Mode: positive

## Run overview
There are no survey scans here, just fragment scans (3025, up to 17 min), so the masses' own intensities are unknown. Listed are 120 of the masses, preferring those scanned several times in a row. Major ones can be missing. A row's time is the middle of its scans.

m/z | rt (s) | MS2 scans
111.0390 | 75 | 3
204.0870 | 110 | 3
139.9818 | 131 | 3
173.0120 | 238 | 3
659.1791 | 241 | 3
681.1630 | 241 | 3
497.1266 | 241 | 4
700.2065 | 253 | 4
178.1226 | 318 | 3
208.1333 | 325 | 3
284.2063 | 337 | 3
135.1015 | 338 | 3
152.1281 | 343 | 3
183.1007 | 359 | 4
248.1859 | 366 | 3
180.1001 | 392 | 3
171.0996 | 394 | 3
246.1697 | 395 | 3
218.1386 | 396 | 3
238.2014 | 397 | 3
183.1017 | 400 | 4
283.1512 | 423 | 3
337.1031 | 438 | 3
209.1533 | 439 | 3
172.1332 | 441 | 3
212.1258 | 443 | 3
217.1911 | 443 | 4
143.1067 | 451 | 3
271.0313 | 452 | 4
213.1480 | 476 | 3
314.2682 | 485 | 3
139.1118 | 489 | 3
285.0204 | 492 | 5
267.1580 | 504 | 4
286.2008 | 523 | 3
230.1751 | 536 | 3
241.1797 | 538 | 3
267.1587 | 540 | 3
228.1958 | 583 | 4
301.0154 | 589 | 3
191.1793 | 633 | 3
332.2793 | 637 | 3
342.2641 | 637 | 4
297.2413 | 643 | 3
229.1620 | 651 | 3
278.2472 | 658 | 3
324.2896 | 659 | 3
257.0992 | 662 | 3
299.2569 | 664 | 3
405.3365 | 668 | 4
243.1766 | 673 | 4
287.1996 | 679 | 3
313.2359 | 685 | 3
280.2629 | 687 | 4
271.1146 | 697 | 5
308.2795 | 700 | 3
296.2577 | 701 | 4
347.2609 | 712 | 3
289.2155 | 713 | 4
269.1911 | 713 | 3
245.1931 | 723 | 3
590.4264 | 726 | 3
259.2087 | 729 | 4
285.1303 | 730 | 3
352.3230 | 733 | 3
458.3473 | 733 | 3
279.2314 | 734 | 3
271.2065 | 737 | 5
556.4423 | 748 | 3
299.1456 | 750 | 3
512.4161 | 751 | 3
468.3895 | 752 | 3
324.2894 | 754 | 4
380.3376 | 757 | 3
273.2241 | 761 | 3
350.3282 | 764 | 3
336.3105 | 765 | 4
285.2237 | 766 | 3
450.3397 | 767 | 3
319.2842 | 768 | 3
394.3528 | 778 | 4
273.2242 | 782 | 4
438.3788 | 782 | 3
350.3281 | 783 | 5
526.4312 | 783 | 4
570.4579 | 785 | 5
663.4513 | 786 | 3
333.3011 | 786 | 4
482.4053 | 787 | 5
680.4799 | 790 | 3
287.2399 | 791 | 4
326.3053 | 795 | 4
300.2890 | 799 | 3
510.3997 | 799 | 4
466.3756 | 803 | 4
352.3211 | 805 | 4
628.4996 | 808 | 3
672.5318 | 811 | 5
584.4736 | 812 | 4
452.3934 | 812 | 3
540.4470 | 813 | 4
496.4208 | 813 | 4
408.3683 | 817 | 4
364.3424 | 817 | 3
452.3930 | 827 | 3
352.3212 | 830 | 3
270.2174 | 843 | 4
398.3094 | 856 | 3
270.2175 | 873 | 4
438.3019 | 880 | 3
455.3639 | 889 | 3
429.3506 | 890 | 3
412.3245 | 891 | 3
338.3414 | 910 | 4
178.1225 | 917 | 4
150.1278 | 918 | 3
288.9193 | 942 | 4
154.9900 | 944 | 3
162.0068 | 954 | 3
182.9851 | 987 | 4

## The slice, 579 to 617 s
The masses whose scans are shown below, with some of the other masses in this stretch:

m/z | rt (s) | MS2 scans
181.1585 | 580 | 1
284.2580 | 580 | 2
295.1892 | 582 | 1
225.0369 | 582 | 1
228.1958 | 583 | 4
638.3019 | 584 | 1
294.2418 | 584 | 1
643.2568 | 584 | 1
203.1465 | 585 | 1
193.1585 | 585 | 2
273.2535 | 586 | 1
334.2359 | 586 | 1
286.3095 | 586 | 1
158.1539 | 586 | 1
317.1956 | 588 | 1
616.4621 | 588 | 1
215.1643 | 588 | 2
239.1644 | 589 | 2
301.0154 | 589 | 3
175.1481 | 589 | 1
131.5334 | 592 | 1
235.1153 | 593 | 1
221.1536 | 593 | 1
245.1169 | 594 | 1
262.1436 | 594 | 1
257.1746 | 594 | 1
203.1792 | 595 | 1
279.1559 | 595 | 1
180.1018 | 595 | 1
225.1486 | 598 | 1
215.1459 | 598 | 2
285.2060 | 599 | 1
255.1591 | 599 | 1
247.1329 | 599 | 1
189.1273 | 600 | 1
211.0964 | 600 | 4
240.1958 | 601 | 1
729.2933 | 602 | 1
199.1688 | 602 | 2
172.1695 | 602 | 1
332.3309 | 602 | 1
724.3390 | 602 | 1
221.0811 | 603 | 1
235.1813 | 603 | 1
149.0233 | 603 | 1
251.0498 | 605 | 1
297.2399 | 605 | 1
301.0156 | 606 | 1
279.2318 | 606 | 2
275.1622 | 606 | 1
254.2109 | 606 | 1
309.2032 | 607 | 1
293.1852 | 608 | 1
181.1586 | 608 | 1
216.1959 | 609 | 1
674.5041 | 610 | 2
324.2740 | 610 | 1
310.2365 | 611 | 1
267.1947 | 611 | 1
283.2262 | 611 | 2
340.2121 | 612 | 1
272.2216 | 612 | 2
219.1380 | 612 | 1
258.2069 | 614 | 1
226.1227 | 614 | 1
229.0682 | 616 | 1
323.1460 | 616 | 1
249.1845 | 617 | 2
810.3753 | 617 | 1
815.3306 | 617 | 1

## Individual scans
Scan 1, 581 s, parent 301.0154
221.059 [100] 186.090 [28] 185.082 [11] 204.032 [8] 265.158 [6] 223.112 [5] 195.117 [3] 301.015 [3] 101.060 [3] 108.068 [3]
Losses from the precursor: SO3 to 221.059. Tentative formulas, best first: C10H10ClN4O3S+, score 0.24.

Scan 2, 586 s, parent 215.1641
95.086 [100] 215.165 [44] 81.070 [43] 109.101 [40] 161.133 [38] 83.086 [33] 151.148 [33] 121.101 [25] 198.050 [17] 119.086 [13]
Level 3: related to the [M+H]+ ion of 3-Hydroxydecanoic acid, CCCCCCCC(O)CC(=O)O, with +C2H2 (+26.0157 Da). Formula C12H22O3, [M+H]+. The link is tentative.
Peaks:
215.165 C12H23O3+ (precursor)
161.133 C12H17+
121.101 C9H13+
119.086 C9H11+
109.101 C8H13+
95.086 C7H11+
83.086 C6H11+
81.070 C6H9+

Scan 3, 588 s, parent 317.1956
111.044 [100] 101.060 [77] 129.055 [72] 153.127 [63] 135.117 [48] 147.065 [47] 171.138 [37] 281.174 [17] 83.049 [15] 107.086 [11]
C16H29O6+; most likely C16H28O6 as [M+H]+. No structure assigned.
Peaks:
281.174 C16H25O4+
171.138 C10H19O2+
153.127 C10H17O+
147.065 C6H11O4+
135.117 C10H15+
129.055 C6H9O3+
111.044 C6H7O2+
107.086 C8H11+
101.060 C5H9O2+
83.049 C5H7O+

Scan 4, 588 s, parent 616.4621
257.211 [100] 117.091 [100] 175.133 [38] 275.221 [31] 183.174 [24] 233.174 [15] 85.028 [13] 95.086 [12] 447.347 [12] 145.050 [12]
Likely PPG (10), CC(O)COC(C)COC(C)COC(C)COC(C)COC(C)COC(C)COC(C)COC(C)COC(C)CO or a close isomer (C30H62O11, [M+NH4]+). A better scan would help confirm this.
Ranked candidates for C30H62O11 [M+NH4]+:
PPG (10), CC(O)COC(C)COC(C)COC(C)COC(C)COC(C)COC(C)COC(C)COC(C)COC(C)CO (43%)
CC(O)COC(C)COC(C)COC(C)COC(C)COCC(C)OCC(C)OCC(C)OCC(C)OCC(C)O (9%)
other (48%)
Peaks:
275.221 C15H31O4+
257.211 C15H29O3+
233.174 C12H25O4+
183.174 C12H23O+
175.133 C9H19O3+
145.050 C6H9O4+
117.091 C6H13O2+
95.086 C7H11+
85.028 C4H5O2+

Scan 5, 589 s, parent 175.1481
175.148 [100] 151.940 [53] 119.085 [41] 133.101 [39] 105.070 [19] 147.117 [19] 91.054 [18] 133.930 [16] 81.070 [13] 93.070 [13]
The ion is C13H19+. Possibly formed in the source.
Peaks:
175.148 C13H19+ (precursor)
147.117 C11H15+
133.101 C10H13+
119.085 C9H11+
105.070 C8H9+
93.070 C7H9+
91.054 C7H7+
81.070 C6H9+

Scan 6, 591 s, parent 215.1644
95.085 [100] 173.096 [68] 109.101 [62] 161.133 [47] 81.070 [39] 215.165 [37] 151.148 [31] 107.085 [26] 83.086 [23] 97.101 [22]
C12H23O3+; most likely C12H22O3 as [M+H]+. No structure assigned.
Peaks:
215.165 C12H23O3+ (precursor)
161.133 C12H17+
151.148 C11H19+
109.101 C8H13+
107.085 C8H11+
97.101 C7H13+
95.085 C7H11+
83.086 C6H11+
81.070 C6H9+

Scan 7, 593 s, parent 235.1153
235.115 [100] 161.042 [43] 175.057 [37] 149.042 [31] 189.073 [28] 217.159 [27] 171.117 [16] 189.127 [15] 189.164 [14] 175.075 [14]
The ion is C14H19OS+.
Peaks:
235.115 C14H19OS+ (precursor)
189.127 C13H17O+
189.073 C12H13S+
175.057 C11H11S+
171.117 C13H15+
161.042 C10H9S+
149.042 C9H9S+

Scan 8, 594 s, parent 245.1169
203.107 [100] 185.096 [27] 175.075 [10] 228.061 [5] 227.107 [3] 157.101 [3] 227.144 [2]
The ion is C15H17O3+.
Peaks:
203.107 C13H15O2+
185.096 C13H13O+
175.075 C11H11O2+

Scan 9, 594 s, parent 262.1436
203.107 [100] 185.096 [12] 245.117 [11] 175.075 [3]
The ion is C15H20NO3+.
Peaks:
245.117 C15H17O3+
203.107 C13H15O2+
185.096 C13H13O+

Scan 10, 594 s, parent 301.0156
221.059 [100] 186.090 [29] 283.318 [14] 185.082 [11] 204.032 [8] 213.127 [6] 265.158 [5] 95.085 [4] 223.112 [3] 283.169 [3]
Losses from the precursor: SO3 to 221.059. Tentative formulas, best first: C10H10ClN4O3S+, score 0.10.

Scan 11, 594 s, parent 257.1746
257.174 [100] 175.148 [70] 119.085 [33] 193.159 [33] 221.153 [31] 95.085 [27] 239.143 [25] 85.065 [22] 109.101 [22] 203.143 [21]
Tentatively the lipid FA 14:2;O2 (C14H24O4, [M+H]+).
Peaks:
257.174 C14H25O4+ (precursor)
221.153 C14H21O2+
203.143 C14H19O+
193.159 C13H21O+
175.148 C13H19+
119.085 C9H11+
109.101 C8H13+
95.085 C7H11+
85.065 C5H9O+

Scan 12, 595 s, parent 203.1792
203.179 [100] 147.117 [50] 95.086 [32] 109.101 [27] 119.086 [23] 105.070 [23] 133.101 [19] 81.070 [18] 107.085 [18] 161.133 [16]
The ion is C15H23+.
Peaks:
203.179 C15H23+ (precursor)
161.133 C12H17+
147.117 C11H15+
133.101 C10H13+
119.086 C9H11+
109.101 C8H13+
107.085 C8H11+
105.070 C8H9+
95.086 C7H11+
81.070 C6H9+

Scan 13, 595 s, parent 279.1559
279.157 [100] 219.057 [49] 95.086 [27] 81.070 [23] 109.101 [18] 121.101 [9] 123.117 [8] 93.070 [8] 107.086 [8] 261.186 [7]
Elutes with scan 11, and together they fit one molecule, C14H24O4, as [M+H]+ there and [M+Na]+ here. So this ion is probably C14H24NaO4+.
Peaks:
279.157 C14H24NaO4+ (precursor)
123.117 C9H15+
121.101 C9H13+
109.101 C8H13+
107.086 C8H11+
95.086 C7H11+
93.070 C7H9+
81.070 C6H9+

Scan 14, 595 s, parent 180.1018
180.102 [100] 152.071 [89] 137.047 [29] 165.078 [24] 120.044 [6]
The ion is C10H14NO2+.
Peaks:
180.102 C10H14NO2+ (precursor)
165.078 C9H11NO2+•
152.071 C8H10NO2+
137.047 C7H7NO2+•
120.044 C7H6NO+

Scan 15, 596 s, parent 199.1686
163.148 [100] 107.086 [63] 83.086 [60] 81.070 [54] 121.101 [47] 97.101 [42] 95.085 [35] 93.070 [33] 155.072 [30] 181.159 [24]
C12H23O2+; most likely C12H22O2 as [M+H]+. No structure assigned.
Peaks:
181.159 C12H21O+
163.148 C12H19+
121.101 C9H13+
107.086 C8H11+
97.101 C7H13+
95.085 C7H11+
93.070 C7H9+
83.086 C6H11+
81.070 C6H9+

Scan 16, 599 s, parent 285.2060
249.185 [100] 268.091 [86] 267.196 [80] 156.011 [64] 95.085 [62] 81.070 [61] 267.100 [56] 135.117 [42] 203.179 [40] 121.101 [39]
The ion is C16H29O4+.
Peaks:
267.196 C16H27O3+
249.185 C16H25O2+
203.179 C15H23+
135.117 C10H15+
121.101 C9H13+
95.085 C7H11+
81.070 C6H9+

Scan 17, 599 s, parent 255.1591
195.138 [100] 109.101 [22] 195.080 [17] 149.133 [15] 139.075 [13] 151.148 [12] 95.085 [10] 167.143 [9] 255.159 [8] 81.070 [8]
The ion is C14H23O4+.
Peaks:
255.159 C14H23O4+ (precursor)
195.138 C12H19O2+
167.143 C11H19O+
151.148 C11H19+
149.133 C11H17+
139.075 C8H11O2+
109.101 C8H13+
95.085 C7H11+
81.070 C6H9+

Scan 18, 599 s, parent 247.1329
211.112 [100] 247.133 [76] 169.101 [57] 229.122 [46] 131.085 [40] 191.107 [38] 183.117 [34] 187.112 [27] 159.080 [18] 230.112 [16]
The ion is C15H19O3+.
Peaks:
247.133 C15H19O3+ (precursor)
229.122 C15H17O2+
211.112 C15H15O+
191.107 C12H15O2+
187.112 C13H15O+
183.117 C14H15+
169.101 C13H13+
159.080 C11H11O+
131.085 C10H11+

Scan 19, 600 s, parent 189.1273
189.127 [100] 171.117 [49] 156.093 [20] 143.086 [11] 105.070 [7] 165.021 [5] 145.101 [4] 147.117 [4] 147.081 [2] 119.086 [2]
The ion is C13H17O+.
Peaks:
189.127 C13H17O+ (precursor)
171.117 C13H15+
156.093 C12H12+•
147.117 C11H15+
147.081 C10H11O+
145.101 C11H13+
143.086 C11H11+
119.086 C9H11+
105.070 C8H9+

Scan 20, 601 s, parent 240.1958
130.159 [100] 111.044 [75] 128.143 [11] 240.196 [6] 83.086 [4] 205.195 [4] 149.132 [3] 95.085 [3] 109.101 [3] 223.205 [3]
C14H26NO2+; most likely C14H25NO2 as [M+H]+. No structure assigned.
Ranked candidates for C14H25NO2 [M+H]+:
[5-[(octylamino)methyl]furan-2-yl]methanol, CCCCCCCCNCc1ccc(CO)o1 (45%)
[5-[(dibutylamino)methyl]furan-2-yl]methanol, CCCCN(CCCC)Cc1ccc(CO)o1 (24%)
[5-[[bis(2-methylpropyl)amino]methyl]furan-2-yl]methanol, CC(C)CN(Cc1ccc(CO)o1)CC(C)C (4%)
other (27%)
Peaks:
240.196 C14H26NO2+ (precursor)
130.159 C8H20N+
128.143 C8H18N+
111.044 C6H7O2+
83.086 C6H11+

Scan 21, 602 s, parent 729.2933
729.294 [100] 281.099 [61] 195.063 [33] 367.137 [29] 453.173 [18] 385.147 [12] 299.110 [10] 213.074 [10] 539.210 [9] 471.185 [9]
C32H50NaO17+; most likely C32H50O17 as [M+Na]+. No structure assigned. Likely class: Carboxylic acids and derivatives.
Ranked candidates for C32H50O17 [M+Na]+:
CC(O)CC(=O)OC(C)CC(=O)OC(C)CC(=O)OC(C)CC(=O)OC(C)CC(=O)OC(C)CC(=O)OC(C)CC(=O)OC(C)CC(=O)O (in silico) (23%)
other (77%)
Peaks:
729.294 C32H50NaO17+ (precursor)
299.110 C12H20NaO7+
281.099 C12H18NaO6+
213.074 C8H14NaO5+
195.063 C8H12NaO4+

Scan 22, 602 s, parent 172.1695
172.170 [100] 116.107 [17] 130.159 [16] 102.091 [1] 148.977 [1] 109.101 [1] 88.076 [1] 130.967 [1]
C10H22NO+; most likely C10H21NO as [M+H]+. No structure assigned.
Ranked candidates for C10H21NO [M+H]+:
N,N-Dibutylacetamide, CCCCN(CCCC)C(C)=O (17%)
other (83%)
Peaks:
172.170 C10H22NO+ (precursor)
130.159 C8H20N+
116.107 C6H14NO+
102.091 C5H12NO+

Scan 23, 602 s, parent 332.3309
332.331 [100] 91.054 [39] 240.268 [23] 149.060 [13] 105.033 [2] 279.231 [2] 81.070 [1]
The ion is C23H42N+.
Peaks:
332.331 C23H42N+ (precursor)
240.268 C16H34N+
91.054 C7H7+

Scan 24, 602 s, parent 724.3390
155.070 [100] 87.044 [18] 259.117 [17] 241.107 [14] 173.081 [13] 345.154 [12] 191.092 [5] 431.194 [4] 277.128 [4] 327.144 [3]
Comes out with scan 21, and the two masses fit one molecule, C32H50O17, as [M+Na]+ there and [M+NH4]+ here. So this ion is probably C32H54NO17+.
Ranked candidates for C32H50O17 [M+NH4]+:
CC(O)CC(=O)OC(C)CC(=O)OC(C)CC(=O)OC(C)CC(=O)OC(C)CC(=O)OC(C)CC(=O)OC(C)CC(=O)OC(C)CC(=O)O (in silico) (24%)
other (76%)
Peaks:
345.154 C16H25O8+
259.117 C12H19O6+
241.107 C12H17O5+
191.092 C8H15O5+
173.081 C8H13O4+
155.070 C8H11O3+
87.044 C4H7O2+

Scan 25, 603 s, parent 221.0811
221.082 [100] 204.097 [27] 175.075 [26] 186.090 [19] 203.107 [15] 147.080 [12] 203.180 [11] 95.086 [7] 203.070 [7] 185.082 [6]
The ion is C12H13O4+.

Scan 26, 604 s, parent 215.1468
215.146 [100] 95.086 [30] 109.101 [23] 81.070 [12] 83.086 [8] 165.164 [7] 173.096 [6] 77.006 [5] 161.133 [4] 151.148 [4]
C12H23OS+; most likely C12H22OS as [M+H]+. No structure assigned.
Peaks:
215.146 C12H23OS+ (precursor)
165.164 C12H21+
161.133 C12H17+
151.148 C11H19+
109.101 C8H13+
95.086 C7H11+
83.086 C6H11+
81.070 C6H9+
77.006 C2H5OS+

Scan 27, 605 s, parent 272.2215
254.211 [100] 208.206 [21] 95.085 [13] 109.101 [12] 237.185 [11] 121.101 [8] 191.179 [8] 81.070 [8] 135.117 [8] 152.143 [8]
C15H30NO3+; most likely C15H29NO3 as [M+H]+. No structure assigned.
Ranked candidates for C15H29NO3 [M+H]+:
15-amino-15-oxopentadecanoic acid, NC(=O)CCCCCCCCCCCCCC(=O)O (in silico) (16%)
other (84%)
Peaks:
254.211 C15H28NO2+
237.185 C15H25O2+
208.206 C14H26N+
191.179 C14H23+
152.143 C10H18N+
135.117 C10H15+
121.101 C9H13+
109.101 C8H13+
95.085 C7H11+
81.070 C6H9+

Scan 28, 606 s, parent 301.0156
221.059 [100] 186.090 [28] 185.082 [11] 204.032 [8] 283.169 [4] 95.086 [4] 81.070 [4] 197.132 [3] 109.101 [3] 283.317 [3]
Losses from the precursor: SO3 to 221.059. Tentative formulas, best first: C10H10ClN4O3S+, score 0.20.

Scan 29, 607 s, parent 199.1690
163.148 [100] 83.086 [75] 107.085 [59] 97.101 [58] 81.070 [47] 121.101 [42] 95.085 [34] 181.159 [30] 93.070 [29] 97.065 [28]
[M+H]+ of C12H22O2; best candidate, uncertain: 5-Dodecanolide, CCCCCCCC1CCCC(=O)O1. Likely class: Lactones.
Ranked candidates for C12H22O2 [M+H]+:
5-Dodecanolide, CCCCCCCC1CCCC(=O)O1 (70%)
gamma-Dodecalactone, CCCCCCCCC1CCC(=O)O1 (5%)
7-Hexyloxepan-2-one, CCCCCCC1CCCCC(=O)O1 (5%)
other (20%)
Peaks:
181.159 C12H21O+
163.148 C12H19+
121.101 C9H13+
107.085 C8H11+
97.101 C7H13+
97.065 C6H9O+
95.085 C7H11+
93.070 C7H9+
83.086 C6H11+
81.070 C6H9+

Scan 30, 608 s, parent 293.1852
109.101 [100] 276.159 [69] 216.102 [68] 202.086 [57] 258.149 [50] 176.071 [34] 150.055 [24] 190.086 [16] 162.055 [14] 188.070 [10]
C16H25N2O3+; most likely C16H21NO3 as [M+NH4]+. No structure assigned.
Peaks:
276.159 C16H22NO3+
258.149 C16H20NO2+
216.102 C13H14NO2+
190.086 C11H12NO2+
176.071 C10H10NO2+
162.055 C9H8NO2+
150.055 C8H8NO2+
109.101 C8H13+

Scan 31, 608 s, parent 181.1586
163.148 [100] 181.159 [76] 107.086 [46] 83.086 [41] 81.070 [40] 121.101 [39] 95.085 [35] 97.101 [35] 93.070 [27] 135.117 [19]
The ion is C12H21O+.
Peaks:
181.159 C12H21O+ (precursor)
163.148 C12H19+
135.117 C10H15+
121.101 C9H13+
107.086 C8H11+
97.101 C7H13+
95.085 C7H11+
93.070 C7H9+
83.086 C6H11+
81.070 C6H9+

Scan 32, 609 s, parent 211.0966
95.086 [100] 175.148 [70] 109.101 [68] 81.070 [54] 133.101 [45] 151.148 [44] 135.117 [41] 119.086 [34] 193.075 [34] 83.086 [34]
Low-mass fragments fit 135.117 C10H15+, 133.101 C10H13+, 119.086 C9H11+, 109.101 C8H13+, 95.086 C7H11+, 83.086 C6H11+, 81.070 C6H9+.

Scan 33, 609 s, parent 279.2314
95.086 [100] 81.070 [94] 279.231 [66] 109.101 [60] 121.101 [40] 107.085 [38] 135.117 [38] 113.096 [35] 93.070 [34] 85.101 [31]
The ion is C18H31O2+.
Peaks:
279.231 C18H31O2+ (precursor)
135.117 C10H15+
121.101 C9H13+
113.096 C7H13O+
109.101 C8H13+
107.085 C8H11+
95.086 C7H11+
93.070 C7H9+
85.101 C6H13+
81.070 C6H9+

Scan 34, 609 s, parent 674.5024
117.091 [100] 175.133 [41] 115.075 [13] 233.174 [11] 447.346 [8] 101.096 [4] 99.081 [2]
Likely PPG (11), CC(O)COC(C)COC(C)COC(C)COC(C)COC(C)COC(C)COC(C)COC(C)COC(C)COC(C)CO (C33H68O12, [M+NH4]+).
Ranked candidates for C33H68O12 [M+NH4]+:
PPG (11), CC(O)COC(C)COC(C)COC(C)COC(C)COC(C)COC(C)COC(C)COC(C)COC(C)COC(C)CO (71%)
other (29%)
Peaks:
233.174 C12H25O4+
175.133 C9H19O3+
117.091 C6H13O2+
115.075 C6H11O2+
101.096 C6H13O+

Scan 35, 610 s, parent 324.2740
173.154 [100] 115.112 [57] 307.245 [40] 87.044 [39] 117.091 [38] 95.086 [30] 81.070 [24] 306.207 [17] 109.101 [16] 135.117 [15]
C16H38NO5+; most likely C16H34O5 as [M+NH4]+. No structure assigned.
Ranked candidates for C16H34O5 [M+NH4]+:
CCCCOCC(C)OCC(C)OCC(C)OCC(C)O (9%)
3-[3-[3-(3-butoxypropoxy)propoxy]propoxy]propan-1-ol, CCCCOCCCOCCCOCCCOCCCO (8%)
other (83%)
Peaks:
173.154 C10H21O2+
135.117 C10H15+
117.091 C6H13O2+
115.112 C7H15O+
109.101 C8H13+
95.086 C7H11+
87.044 C4H7O2+
81.070 C6H9+

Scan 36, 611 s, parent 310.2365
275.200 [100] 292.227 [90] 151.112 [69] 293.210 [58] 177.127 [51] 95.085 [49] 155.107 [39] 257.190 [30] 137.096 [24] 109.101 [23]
The ion is C18H32NO3+.
Peaks:
293.210 C18H29O3+
292.227 C18H30NO2+
275.200 C18H27O2+
257.190 C18H25O+
177.127 C12H17O+
155.107 C9H15O2+
151.112 C10H15O+
137.096 C9H13O+
109.101 C8H13+
95.085 C7H11+

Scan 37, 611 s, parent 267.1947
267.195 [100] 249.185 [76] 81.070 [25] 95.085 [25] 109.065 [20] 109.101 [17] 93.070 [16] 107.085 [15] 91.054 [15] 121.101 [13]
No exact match. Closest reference: FA 18:2;O3 ([M+H-2H2O]+ 293.2111), shifted by -26.0157 (-C2H2). That gives C16H27O3+. The scaffold is a hypothesis.
Peaks:
267.195 C16H27O3+ (precursor)
249.185 C16H25O2+
121.101 C9H13+
109.101 C8H13+
109.065 C7H9O+
107.085 C8H11+
95.085 C7H11+
93.070 C7H9+
91.054 C7H7+
81.070 C6H9+

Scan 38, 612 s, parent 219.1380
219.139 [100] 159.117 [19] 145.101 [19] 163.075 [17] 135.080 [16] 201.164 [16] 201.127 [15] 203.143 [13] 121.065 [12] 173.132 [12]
The ion is C14H19O2+.
Peaks:
219.139 C14H19O2+ (precursor)
201.127 C14H17O+
173.132 C13H17+
163.075 C10H11O2+
159.117 C12H15+
145.101 C11H13+
135.080 C9H11O+
121.065 C8H9O+

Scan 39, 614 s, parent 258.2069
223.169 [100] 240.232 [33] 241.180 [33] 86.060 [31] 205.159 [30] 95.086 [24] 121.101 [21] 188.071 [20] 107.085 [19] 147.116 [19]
The ion is C14H28NO3+.
Peaks:
241.180 C14H25O3+
223.169 C14H23O2+
205.159 C14H21O+
147.116 C11H15+
121.101 C9H13+
107.085 C8H11+
95.086 C7H11+

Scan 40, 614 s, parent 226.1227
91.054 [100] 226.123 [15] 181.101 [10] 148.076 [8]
The ion is C15H16NO+.
Peaks:
226.123 C15H16NO+ (precursor)
181.101 C14H13+
148.076 C9H10NO+
91.054 C7H7+

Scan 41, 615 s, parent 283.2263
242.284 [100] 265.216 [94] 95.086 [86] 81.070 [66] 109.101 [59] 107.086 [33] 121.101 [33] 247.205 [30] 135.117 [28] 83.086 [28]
The ion is C17H31O3+.
Peaks:
265.216 C17H29O2+
247.205 C17H27O+
135.117 C10H15+
121.101 C9H13+
109.101 C8H13+
107.086 C8H11+
95.086 C7H11+
83.086 C6H11+
81.070 C6H9+

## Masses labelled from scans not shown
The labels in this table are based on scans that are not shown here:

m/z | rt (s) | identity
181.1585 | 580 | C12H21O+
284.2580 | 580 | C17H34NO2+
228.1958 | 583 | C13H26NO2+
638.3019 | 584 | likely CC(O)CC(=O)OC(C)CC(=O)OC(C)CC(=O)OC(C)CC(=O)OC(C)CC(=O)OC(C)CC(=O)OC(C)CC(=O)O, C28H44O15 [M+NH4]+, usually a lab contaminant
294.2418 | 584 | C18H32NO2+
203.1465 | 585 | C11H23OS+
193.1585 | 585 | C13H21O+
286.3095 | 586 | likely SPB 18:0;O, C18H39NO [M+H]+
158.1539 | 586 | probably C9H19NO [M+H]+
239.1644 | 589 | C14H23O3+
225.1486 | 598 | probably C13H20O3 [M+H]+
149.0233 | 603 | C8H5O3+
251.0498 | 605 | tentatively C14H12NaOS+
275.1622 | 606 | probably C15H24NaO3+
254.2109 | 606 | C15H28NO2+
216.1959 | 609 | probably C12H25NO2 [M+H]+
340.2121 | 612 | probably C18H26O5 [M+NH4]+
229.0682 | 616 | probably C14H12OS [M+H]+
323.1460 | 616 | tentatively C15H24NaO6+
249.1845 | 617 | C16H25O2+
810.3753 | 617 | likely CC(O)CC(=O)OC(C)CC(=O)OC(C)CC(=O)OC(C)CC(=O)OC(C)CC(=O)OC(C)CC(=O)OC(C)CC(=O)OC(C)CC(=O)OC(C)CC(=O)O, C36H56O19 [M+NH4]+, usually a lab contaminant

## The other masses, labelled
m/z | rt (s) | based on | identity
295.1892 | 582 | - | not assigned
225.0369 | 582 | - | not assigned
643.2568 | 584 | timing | probably [M+Na]+ of the molecule that gives 638.3019 (C28H44O15), usually a lab contaminant
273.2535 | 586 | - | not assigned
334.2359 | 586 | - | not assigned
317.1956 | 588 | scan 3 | probably C16H28O6 [M+H]+
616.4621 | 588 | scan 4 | likely PPG (10) or an isomer, C30H62O11 [M+NH4]+, usually a lab contaminant
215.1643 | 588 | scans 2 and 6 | probably C12H22O3 [M+H]+
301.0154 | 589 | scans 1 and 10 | not assigned
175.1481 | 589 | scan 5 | C13H19+
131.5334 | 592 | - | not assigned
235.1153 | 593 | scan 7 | C14H19OS+
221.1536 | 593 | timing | probably [M+H-2H2O]+ of the molecule that gives 257.1746 (tentatively FA 14:2;O2)
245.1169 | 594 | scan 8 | C15H17O3+
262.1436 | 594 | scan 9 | C15H20NO3+
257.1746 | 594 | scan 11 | tentatively FA 14:2;O2, C14H24O4 [M+H]+
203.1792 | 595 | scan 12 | C15H23+
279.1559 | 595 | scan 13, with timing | probably [M+Na]+ of the molecule that gives 257.1746 (tentatively FA 14:2;O2)
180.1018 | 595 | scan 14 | C10H14NO2+
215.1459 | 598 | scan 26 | probably C12H22OS [M+H]+
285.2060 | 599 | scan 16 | C16H29O4+
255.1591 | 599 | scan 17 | C14H23O4+
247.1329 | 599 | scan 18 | C15H19O3+
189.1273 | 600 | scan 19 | C13H17O+
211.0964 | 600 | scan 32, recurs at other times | not assigned (perhaps background, or a peak's tail)
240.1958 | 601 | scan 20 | probably C14H25NO2 [M+H]+
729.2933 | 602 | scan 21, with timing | probably [M+Na]+ of the molecule that gives 724.3390 (C32H50O17)
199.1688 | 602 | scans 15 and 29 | tentatively 5-Dodecanolide, C12H22O2 [M+H]+
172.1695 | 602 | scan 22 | probably C10H21NO [M+H]+
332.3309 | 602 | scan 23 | C23H42N+
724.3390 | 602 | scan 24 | probably C32H50O17 [M+NH4]+
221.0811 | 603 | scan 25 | probably C12H13O4+
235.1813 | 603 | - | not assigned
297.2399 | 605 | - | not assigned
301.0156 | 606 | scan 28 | not assigned
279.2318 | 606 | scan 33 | C18H31O2+
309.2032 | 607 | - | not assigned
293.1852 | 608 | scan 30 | probably C16H21NO3 [M+NH4]+
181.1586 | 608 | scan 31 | C12H21O+
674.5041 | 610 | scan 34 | likely PPG (11), C33H68O12 [M+NH4]+, usually a lab contaminant
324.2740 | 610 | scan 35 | probably C16H34O5 [M+NH4]+
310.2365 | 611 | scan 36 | C18H32NO3+
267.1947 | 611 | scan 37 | C16H27O3+
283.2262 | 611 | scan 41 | C17H31O3+
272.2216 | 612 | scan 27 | probably C15H29NO3 [M+H]+
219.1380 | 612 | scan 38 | C14H19O2+
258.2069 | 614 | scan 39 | C14H28NO3+
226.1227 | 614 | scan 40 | C15H16NO+
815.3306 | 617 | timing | probably [M+Na]+ of the molecule that gives 810.3753 (C36H56O19), usually a lab contaminant

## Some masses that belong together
- At 584 s, 2 masses probably come from one molecule, likely CC(O)CC(=O)OC(C)CC(=O)OC(C)CC(=O)OC(C)CC(=O)OC(C)CC(=O)OC(C)CC(=O)OC(C)CC(=O)O (C28H44O15), usually a lab contaminant: 638.3019 [M+NH4]+ and 643.2568 [M+Na]+.
- At 594 s, 3 masses probably come from one molecule, tentatively FA 14:2;O2 (C14H24O4): 257.1746 [M+H]+, 279.1559 [M+Na]+ and 221.1536 [M+H-2H2O]+.
- At 602 s, 2 masses probably come from one molecule, C32H50O17: 724.3390 [M+NH4]+ and 729.2933 [M+Na]+.
- At 617 s, 2 masses probably come from one molecule, likely CC(O)CC(=O)OC(C)CC(=O)OC(C)CC(=O)OC(C)CC(=O)OC(C)CC(=O)OC(C)CC(=O)OC(C)CC(=O)OC(C)CC(=O)OC(C)CC(=O)O (C36H56O19), usually a lab contaminant: 810.3753 [M+NH4]+ and 815.3306 [M+Na]+.